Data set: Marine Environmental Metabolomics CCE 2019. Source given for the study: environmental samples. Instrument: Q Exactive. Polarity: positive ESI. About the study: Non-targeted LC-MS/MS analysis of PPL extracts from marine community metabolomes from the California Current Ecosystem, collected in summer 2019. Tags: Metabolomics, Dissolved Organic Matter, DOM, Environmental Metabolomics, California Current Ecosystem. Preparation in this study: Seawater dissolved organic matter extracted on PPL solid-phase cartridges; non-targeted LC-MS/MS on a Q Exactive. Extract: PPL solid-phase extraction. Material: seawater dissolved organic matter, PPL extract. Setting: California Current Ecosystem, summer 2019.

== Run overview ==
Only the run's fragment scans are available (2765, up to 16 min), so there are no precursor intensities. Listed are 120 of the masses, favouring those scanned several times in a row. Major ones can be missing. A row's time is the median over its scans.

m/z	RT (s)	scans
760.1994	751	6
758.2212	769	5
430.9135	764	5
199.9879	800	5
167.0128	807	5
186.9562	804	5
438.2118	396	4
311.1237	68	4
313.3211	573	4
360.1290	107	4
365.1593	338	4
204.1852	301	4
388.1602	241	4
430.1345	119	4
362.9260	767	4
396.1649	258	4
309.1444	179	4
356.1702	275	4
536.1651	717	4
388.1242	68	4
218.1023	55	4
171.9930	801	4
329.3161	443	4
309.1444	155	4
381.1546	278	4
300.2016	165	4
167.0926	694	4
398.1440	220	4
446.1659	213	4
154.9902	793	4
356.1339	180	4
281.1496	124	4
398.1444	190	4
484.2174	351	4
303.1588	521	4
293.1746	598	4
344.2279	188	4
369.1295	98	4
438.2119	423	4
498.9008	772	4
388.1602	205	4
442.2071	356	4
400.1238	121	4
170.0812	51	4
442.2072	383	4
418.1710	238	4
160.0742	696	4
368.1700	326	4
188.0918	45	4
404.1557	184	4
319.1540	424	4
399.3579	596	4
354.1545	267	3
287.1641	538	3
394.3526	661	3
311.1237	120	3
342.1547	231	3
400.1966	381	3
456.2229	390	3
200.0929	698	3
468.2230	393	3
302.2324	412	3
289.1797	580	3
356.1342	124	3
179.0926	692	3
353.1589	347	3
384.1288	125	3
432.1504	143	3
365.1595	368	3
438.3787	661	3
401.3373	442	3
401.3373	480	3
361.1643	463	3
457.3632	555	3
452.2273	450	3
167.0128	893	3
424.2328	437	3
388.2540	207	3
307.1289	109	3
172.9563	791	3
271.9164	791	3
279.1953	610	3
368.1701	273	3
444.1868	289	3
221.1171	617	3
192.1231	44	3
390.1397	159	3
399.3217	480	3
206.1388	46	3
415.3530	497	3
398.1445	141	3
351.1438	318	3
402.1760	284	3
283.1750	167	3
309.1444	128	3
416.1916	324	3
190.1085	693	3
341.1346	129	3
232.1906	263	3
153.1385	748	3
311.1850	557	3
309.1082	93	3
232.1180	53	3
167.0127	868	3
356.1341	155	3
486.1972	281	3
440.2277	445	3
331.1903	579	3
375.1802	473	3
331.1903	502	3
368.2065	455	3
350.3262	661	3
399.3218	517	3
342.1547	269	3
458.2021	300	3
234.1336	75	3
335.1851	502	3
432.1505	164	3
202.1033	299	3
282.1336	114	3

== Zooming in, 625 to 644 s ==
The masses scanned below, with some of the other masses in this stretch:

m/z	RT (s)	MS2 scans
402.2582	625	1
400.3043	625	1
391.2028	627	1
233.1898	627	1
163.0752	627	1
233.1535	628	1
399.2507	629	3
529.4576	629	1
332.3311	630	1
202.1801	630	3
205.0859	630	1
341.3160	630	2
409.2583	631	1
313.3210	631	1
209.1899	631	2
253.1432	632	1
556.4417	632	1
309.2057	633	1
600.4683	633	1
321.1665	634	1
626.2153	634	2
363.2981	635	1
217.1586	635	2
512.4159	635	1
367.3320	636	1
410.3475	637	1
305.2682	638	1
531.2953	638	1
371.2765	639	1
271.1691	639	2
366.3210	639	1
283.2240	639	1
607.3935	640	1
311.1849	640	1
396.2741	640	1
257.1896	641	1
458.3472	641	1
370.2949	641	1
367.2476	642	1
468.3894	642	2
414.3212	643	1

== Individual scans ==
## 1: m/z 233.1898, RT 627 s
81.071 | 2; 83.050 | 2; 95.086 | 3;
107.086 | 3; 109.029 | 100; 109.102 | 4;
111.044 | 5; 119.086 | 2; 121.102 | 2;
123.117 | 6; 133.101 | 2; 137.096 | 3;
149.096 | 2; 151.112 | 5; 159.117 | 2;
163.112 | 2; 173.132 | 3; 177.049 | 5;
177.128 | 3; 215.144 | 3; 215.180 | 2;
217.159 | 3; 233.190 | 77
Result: The ion is C16H25O+.

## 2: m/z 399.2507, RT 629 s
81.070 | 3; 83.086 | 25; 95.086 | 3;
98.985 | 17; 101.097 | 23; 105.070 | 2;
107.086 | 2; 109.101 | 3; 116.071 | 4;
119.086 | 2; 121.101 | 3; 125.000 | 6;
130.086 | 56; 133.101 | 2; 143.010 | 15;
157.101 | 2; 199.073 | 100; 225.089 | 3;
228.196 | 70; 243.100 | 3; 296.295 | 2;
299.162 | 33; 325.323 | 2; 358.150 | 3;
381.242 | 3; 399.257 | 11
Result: [M+H]+ of C18H39O7P, probably Tri(butoxyethyl)phosphate, CCCCOCCOP(=O)(OCCOCCCC)OCCOCCCC. This scan alone may not settle the call. Estimated probability 0.73.
Assigned peaks: 83.086 C6H11+ | 98.985 H4O4P+ | 101.097 C6H13O+ (*CCOCCCC) | 125.000 C2H6O4P+ | 143.010 C2H8O5P+ | 199.073 C6H16O5P+ | 299.162 C12H28O6P+ (*OP(=O)(OCCOCCCC)OCCOCCCC) | 399.257 precursor
Candidates for C18H39O7P [M+H]+, with the chance of each: Tri(butoxyethyl)phosphate, CCCCOCCOP(=O)(OCCOCCCC)OCCOCCCC: 73% | tris(6-hydroxyhexyl) phosphate, O=P(OCCCCCCO)(OCCCCCCO)OCCCCCCO: 8% | none of these: 19%

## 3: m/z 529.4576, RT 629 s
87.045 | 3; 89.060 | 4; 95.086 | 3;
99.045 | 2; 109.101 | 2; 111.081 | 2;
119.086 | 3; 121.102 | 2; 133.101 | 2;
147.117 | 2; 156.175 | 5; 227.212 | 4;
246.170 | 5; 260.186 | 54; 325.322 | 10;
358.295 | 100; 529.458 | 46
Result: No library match. Ranked ion formulas (unconfirmed): C30H61N2O5+ 0.62. Under C30H61N2O5+: fragment formulas: 358.295 C20H40NO4+, 325.322 C20H41N2O+, 260.186 C13H26NO4+, 156.175 C10H22N+.

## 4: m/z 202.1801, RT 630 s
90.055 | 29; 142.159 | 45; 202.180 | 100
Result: Ion C11H24NO2+, likely [M+H]+ of C11H23NO2; structure open. Estimated probability 0.97.
Assigned peaks: 90.055 C3H8NO2+ loss of C8H16 | 142.159 C9H20N+ loss of C2H4O2 | 202.180 precursor

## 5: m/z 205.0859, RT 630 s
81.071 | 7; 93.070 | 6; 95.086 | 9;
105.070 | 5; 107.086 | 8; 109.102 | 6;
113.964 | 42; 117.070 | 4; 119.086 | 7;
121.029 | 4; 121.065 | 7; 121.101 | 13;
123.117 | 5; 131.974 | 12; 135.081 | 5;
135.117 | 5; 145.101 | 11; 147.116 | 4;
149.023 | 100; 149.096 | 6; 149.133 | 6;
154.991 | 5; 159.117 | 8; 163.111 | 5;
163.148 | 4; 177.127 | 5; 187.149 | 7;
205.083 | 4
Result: [M+H-H2O]+ of C12H14O4; best candidate, uncertain: Monobutyl phthalate, CCCCOC(=O)c1ccccc1C(=O)O. Estimated probability 0.70.
Assigned peaks: 81.071 C6H9+ loss of C6H4O3 | 93.070 C7H9+ loss of C5H4O3 | 105.070 C8H9+ loss of C4H4O3 | 107.086 C8H11+ loss of C4H2O3 | 119.086 C9H11+ loss of C3H2O3 | 121.029 C7H5O2+ loss of C5H8O | 121.065 C8H9O+ loss of C4H4O2 | 121.101 C9H13+ loss of C3O3 | 135.081 C9H11O+ loss of C3H2O2 | 149.023 C8H5O3+ loss of C4H8 | 149.096 C10H13O+ loss of C2O2
Candidates for C12H14O4 [M+H-H2O]+, with the chance of each: Monobutyl phthalate, CCCCOC(=O)c1ccccc1C(=O)O: 70% | none of these: 30%

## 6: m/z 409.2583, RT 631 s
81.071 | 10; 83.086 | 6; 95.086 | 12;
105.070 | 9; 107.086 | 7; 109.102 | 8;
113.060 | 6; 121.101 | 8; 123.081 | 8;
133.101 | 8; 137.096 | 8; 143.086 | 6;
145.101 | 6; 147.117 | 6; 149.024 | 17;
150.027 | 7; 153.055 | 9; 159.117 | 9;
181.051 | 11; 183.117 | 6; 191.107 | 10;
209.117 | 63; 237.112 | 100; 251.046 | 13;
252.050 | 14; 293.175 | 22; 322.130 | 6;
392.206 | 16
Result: Ion C23H37O6+, likely [M+H]+ of C23H36O6; structure open.

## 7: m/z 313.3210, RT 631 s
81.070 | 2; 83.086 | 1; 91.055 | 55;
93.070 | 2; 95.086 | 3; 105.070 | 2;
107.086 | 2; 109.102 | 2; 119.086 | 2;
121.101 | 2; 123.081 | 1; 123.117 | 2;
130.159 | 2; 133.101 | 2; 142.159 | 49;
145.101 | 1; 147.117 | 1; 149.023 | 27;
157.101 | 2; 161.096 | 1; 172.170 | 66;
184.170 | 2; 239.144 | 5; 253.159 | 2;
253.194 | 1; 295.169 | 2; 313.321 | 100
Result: Ion C19H41N2O+, likely [M+H]+ of C19H40N2O; structure open. Estimated probability 0.82.
Assigned peaks: 91.055 C7H7+ | 95.086 C7H11+ | 142.159 C9H20N+ loss of C10H21NO | 172.170 C10H22NO+ loss of C9H19N | 313.321 precursor
Candidates for C19H40N2O [M+H]+, with the chance of each: CCCCCCCCNCCC(=O)NCCCCCCCC (in silico): 15% | none of these: 85%

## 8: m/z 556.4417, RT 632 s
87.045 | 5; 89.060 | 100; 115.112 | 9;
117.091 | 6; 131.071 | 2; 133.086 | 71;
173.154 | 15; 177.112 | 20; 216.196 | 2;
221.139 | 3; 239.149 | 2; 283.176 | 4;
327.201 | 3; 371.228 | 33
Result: Likely Octaethylene glycol monododecyl ether, CCCCCCCCCCCCOCCOCCOCCOCCOCCOCCOCCOCCO or a close isomer (C28H58O9, [M+NH4]+). Estimated probability 0.73.
Assigned peaks: 87.045 C4H7O2+ | 89.060 C4H9O2+ | 115.112 C7H15O+ | 117.091 C6H13O2+ | 133.086 C6H13O3+ | 173.154 C10H21O2+ | 177.112 C8H17O4+ | 371.228 C16H35O9+ loss of C12H27N

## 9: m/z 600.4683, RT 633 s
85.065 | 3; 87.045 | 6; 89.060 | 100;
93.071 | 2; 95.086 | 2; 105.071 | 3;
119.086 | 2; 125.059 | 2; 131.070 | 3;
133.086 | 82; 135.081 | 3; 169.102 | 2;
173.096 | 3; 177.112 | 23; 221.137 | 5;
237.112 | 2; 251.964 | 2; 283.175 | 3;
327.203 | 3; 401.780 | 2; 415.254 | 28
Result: Likely Polidocanol, CCCCCCCCCCCCOCCOCCOCCOCCOCCOCCOCCOCCOCCO or a close isomer (C30H62O10, [M+NH4]+). Estimated probability 0.85.
Assigned peaks: 87.045 C4H7O2+ | 89.060 C4H9O2+ | 133.086 C6H13O3+ | 177.112 C8H17O4+ | 415.254 C18H39O10+ loss of C12H27N

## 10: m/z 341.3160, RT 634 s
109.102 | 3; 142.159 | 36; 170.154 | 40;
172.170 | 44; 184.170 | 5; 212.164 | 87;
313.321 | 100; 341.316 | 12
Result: Ion C20H41N2O2+, likely [M+H]+ of C20H40N2O2; structure open. Estimated probability 0.99.
Assigned peaks: 142.159 C9H20N+ loss of C11H21NO2 | 170.154 C10H20NO+ loss of C10H21NO | 172.170 C10H22NO+ loss of C10H19NO | 184.170 C11H22NO+ loss of C9H19NO | 212.164 C12H22NO2+ loss of C8H19N | 341.316 precursor

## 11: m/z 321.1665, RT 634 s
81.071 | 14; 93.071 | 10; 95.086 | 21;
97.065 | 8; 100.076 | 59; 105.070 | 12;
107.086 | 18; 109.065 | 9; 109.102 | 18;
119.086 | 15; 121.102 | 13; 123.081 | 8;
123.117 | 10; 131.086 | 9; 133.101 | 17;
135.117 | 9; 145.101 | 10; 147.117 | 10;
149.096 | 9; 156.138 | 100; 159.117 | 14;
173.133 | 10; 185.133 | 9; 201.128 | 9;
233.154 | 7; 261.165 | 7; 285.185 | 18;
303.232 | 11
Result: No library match. No formula scored well. Low-mass fragments fit 159.117 C12H15+, 156.138 C9H18NO+, 149.096 C10H13O+, 147.117 C11H15+, 145.101 C11H13+, 135.117 C10H15+, 133.101 C10H13+, 131.086 C10H11+, 123.117 C9H15+, 123.081 C8H11O+, 121.102 C9H13+, 119.086 C9H11+, 109.102 C8H13+, 109.065 C7H9O+, 107.086 C8H11+, 105.070 C8H9+, 100.076 C5H10NO+, 97.065 C6H9O+, 95.086 C7H11+, 93.071 C7H9+, 81.071 C6H9+.

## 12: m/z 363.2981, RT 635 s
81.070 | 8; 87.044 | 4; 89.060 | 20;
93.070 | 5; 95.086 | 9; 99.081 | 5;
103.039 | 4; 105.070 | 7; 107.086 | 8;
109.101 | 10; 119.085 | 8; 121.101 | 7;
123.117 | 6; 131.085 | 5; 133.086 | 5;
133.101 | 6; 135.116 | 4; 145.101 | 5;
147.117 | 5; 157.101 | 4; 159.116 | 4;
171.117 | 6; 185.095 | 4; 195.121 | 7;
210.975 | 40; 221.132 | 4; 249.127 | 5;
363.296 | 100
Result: Elutes with scan 10, and together they fit one molecule, C20H40N2O2, as [M+H]+ there and [M+Na]+ here. Without that clue: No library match. No formula scored well. Low-mass fragments fit 157.101 C12H13+, 121.101 C9H13+, 119.085 C9H11+, 109.101 C8H13+, 107.086 C8H11+, 105.070 C8H9+, 103.039 C4H7O3+, 99.081 C6H11O+, 95.086 C7H11+, 93.070 C7H9+, 89.060 C4H9O2+, 87.044 C4H7O2+, 81.070 C6H9+. Often a marker: 89.060 (polyethylene glycol unit); isomers are possible.

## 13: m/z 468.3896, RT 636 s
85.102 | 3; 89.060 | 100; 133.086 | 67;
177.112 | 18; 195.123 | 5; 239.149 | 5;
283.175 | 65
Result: Ion C24H54NO7+, likely [M+NH4]+ of C24H50O7; structure open. Estimated probability 0.84.
Assigned peaks: 195.123 C8H19O5+ | 283.175 C12H27O7+ loss of C12H27N
Candidates for C24H50O7 [M+NH4]+, with the chance of each: Hexaethylene glycol monododecyl ether, CCCCCCCCCCCCOCCOCCOCCOCCOCCOCCO: 38% | CCCCCCCCCCC(C)OCCOCCOCCOCCOCCOCCO (in silico): 5% | none of these: 57%

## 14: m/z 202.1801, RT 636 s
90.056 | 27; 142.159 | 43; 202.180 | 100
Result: Ion C11H24NO2+, likely [M+H]+ of C11H23NO2; structure open. Estimated probability 0.97. Class: Carboxylic acids and derivatives.
Assigned peaks: 90.056 C3H8NO2+ loss of C8H16 | 142.159 C9H20N+ loss of C2H4O2 | 202.180 precursor

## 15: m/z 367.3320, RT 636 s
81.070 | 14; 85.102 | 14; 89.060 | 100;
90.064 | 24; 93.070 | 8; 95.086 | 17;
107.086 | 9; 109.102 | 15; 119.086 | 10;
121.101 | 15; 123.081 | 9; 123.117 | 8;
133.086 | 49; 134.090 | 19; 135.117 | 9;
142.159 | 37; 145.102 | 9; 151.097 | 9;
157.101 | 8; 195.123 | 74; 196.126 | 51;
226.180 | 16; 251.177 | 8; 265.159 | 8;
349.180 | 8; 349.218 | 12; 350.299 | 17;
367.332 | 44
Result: The ion is C22H43N2O2+. Another ion of the same compound would help confirm this.

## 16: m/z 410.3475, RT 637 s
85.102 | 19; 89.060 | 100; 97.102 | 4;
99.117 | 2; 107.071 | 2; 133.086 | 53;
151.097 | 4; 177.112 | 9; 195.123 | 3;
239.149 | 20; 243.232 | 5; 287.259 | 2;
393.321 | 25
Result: [M+NH4]+ of C21H44O6; a weak lead is 2-[2-[2-[2-(2-undecoxyethoxy)ethoxy]ethoxy]ethoxy]ethanol, CCCCCCCCCCCOCCOCCOCCOCCOCCO or something close to it. Estimated probability 0.66.
Assigned peaks: 85.102 C6H13+ | 239.149 C10H23O6+ loss of C11H25N

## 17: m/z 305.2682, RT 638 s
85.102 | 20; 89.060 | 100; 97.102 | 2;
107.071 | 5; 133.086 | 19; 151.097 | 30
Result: Likely 2-[2-(2-undecoxyethoxy)ethoxy]ethanol, CCCCCCCCCCCOCCOCCOCCO or a close isomer (C17H36O4, [M+H]+). Estimated probability 0.71.
Assigned peaks: 85.102 C6H13+ | 107.071 C4H11O3+ loss of C13H26O | 151.097 C6H15O4+ loss of C11H22

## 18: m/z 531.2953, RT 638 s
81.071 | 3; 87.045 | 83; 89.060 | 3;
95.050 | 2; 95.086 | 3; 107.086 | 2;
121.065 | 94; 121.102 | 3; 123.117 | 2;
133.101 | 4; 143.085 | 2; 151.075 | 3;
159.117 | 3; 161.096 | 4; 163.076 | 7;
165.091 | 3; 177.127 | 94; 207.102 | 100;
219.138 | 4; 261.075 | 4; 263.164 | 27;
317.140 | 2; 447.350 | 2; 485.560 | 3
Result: [M+H]+ of C30H42O8, probably Cc1cc(CCC(=O)OCCOCCOCCOC(=O)CCc2cc(C)c(O)c(C(C)(C)C)c2)ccc1O. Estimated probability 0.71.
Assigned peaks: 87.045 C4H7O2+ | 121.065 C8H9O+ (*Cc1ccc(O)c(C)c1) | 163.076 C10H11O2+ (*C(=O)CCc1ccc(O)c(C)c1) | 177.127 C12H17O+ (*Cc1cc(C)c(O)c(C(C)(C)C)c1) | 207.102 C12H15O3+ (*CCOC(=O)CCc1ccc(O)c(C)c1) | 263.164 C16H23O3+ (*CCOC(=O)CCc1cc(C)c(O)c(C(C)(C)C)c1)
Candidates for C30H42O8 [M+H]+, with the chance of each: Cc1cc(CCC(=O)OCCOCCOCCOC(=O)CCc2cc(C)c(O)c(C(C)(C)C)c2)ccc1O: 71% | none of these: 29%

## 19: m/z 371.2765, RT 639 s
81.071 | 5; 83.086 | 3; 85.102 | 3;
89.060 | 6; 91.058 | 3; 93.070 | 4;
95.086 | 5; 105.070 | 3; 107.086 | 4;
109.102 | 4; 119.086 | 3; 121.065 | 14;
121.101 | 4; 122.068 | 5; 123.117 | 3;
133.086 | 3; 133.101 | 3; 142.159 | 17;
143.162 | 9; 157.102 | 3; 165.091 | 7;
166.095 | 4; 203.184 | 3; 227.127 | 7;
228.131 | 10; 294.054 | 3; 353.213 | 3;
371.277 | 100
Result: The ion is C19H40NaO5+. Another ion of the same compound would help confirm this. Estimated probability 0.97.
Assigned peaks: 81.071 C6H9+ | 83.086 C6H11+ | 85.102 C6H13+ | 93.070 C7H9+ | 95.086 C7H11+ | 105.070 C8H9+ | 107.086 C8H11+ | 109.102 C8H13+ | 119.086 C9H11+ | 121.065 C8H9O+ | 121.101 C9H13+ | 123.117 C9H15+ | 133.101 C10H13+ | 227.127 C10H20NaO4+ loss of C9H20O | 371.277 precursor

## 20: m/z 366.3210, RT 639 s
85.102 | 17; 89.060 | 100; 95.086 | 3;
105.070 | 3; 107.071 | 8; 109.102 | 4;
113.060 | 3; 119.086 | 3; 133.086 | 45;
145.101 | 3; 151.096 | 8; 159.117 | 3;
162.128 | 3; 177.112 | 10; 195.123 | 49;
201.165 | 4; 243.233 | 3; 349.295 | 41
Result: [M+NH4]+ of C19H40O5; a weak lead is 2-[2-[2-(2-undecoxyethoxy)ethoxy]ethoxy]ethanol, CCCCCCCCCCCOCCOCCOCCOCCO or something close to it. Estimated probability 0.51. Class: Organooxygen compounds.
Assigned peaks: 85.102 C6H13+ | 107.071 C4H11O3+ | 151.096 C6H15O4+ | 195.123 C8H19O5+ loss of C11H25N | 349.295 C19H41O5+ loss of NH3
Candidates for C19H40O5 [M+NH4]+, with the chance of each: 2-[2-[2-(2-undecoxyethoxy)ethoxy]ethoxy]ethanol, CCCCCCCCCCCOCCOCCOCCOCCO: 27% | none of these: 73%

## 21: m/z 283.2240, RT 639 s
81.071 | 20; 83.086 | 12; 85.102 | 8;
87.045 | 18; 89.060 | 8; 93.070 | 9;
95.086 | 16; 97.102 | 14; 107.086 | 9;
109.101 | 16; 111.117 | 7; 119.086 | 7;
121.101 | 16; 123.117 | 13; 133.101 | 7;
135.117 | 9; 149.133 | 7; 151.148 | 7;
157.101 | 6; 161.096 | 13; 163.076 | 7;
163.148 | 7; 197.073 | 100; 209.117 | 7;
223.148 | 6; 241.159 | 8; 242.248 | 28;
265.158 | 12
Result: Best ion formula, uncertain: C17H31O3+.

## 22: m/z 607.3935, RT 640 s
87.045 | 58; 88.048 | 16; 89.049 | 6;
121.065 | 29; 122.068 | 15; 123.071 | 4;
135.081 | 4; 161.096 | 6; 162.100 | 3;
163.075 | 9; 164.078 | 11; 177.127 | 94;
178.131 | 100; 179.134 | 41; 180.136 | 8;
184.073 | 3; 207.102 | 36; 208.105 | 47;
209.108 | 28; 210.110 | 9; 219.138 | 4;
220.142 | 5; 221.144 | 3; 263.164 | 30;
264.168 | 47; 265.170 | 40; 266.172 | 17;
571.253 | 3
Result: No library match. No formula scored well. Low-mass fragments fit 121.065 C8H9O+, 87.045 C4H7O2+.

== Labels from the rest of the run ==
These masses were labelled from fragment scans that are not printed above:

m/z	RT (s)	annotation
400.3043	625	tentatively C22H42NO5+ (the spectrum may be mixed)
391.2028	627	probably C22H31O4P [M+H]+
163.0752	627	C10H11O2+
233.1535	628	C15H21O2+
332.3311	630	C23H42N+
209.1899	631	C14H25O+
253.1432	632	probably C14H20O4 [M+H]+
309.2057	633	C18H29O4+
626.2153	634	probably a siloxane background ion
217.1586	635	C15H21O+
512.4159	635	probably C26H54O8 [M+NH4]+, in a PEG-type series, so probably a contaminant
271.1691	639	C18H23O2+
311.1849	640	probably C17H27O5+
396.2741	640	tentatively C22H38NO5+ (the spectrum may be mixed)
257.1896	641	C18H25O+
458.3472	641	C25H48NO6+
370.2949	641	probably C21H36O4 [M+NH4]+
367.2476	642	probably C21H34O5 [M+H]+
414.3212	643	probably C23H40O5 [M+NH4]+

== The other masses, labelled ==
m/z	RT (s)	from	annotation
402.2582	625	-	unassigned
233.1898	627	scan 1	probably C16H25O+
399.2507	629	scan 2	likely Tri(butoxyethyl)phosphate, C18H39O7P [M+H]+, usually a lab contaminant
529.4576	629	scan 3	unassigned
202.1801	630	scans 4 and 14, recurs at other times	probably C11H23NO2 [M+H]+ (perhaps background, or a peak's tail)
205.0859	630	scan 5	tentatively Monobutyl phthalate, C12H14O4 [M+H-H2O]+, usually a lab contaminant
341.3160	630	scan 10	probably C20H40N2O2 [M+H]+
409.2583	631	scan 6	probably C23H36O6 [M+H]+
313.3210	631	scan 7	probably C19H40N2O [M+H]+
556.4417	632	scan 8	likely Octaethylene glycol monododecyl ether or an isomer, C28H58O9 [M+NH4]+, usually a lab contaminant
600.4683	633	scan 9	likely Polidocanol or an isomer, C30H62O10 [M+NH4]+, usually a lab contaminant
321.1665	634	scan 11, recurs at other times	unassigned (perhaps background, or a peak's tail)
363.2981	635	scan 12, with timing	probably [M+Na]+ of the molecule that gives 341.3160 (C20H40N2O2)
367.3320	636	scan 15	probably C22H43N2O2+
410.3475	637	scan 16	tentatively 2-[2-[2-[2-(2-undecoxyethoxy)ethoxy]ethoxy]ethoxy]ethanol or an isomer, C21H44O6 [M+NH4]+, usually a lab contaminant
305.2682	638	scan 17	likely 2-[2-(2-undecoxyethoxy)ethoxy]ethanol or an isomer, C17H36O4 [M+H]+, usually a lab contaminant
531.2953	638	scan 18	likely Cc1cc(CCC(=O)OCCOCCOCCOC(=O)CCc2cc(C)c(O)c(C(C)(C)C)c2)ccc1O, C30H42O8 [M+H]+, usually a lab contaminant
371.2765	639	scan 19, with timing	probably [M+Na]+ of the molecule that gives 366.3210 (C19H40O5), usually a lab contaminant
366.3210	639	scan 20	tentatively 2-[2-[2-(2-undecoxyethoxy)ethoxy]ethoxy]ethanol or an isomer, C19H40O5 [M+NH4]+, usually a lab contaminant
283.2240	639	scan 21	tentatively C17H31O3+
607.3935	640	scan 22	unassigned
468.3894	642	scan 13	probably C24H50O7 [M+NH4]+, in a PEG-type series, so probably a contaminant

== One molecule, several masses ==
- At 630 s, 2 masses probably come from one molecule, C20H40N2O2: 341.3160 [M+H]+ and 363.2981 [M+Na]+.
- At 639 s, 2 masses probably come from one molecule, tentatively 2-[2-[2-(2-undecoxyethoxy)ethoxy]ethoxy]ethanol or an isomer (C19H40O5), usually a lab contaminant: 366.3210 [M+NH4]+ and 371.2765 [M+Na]+.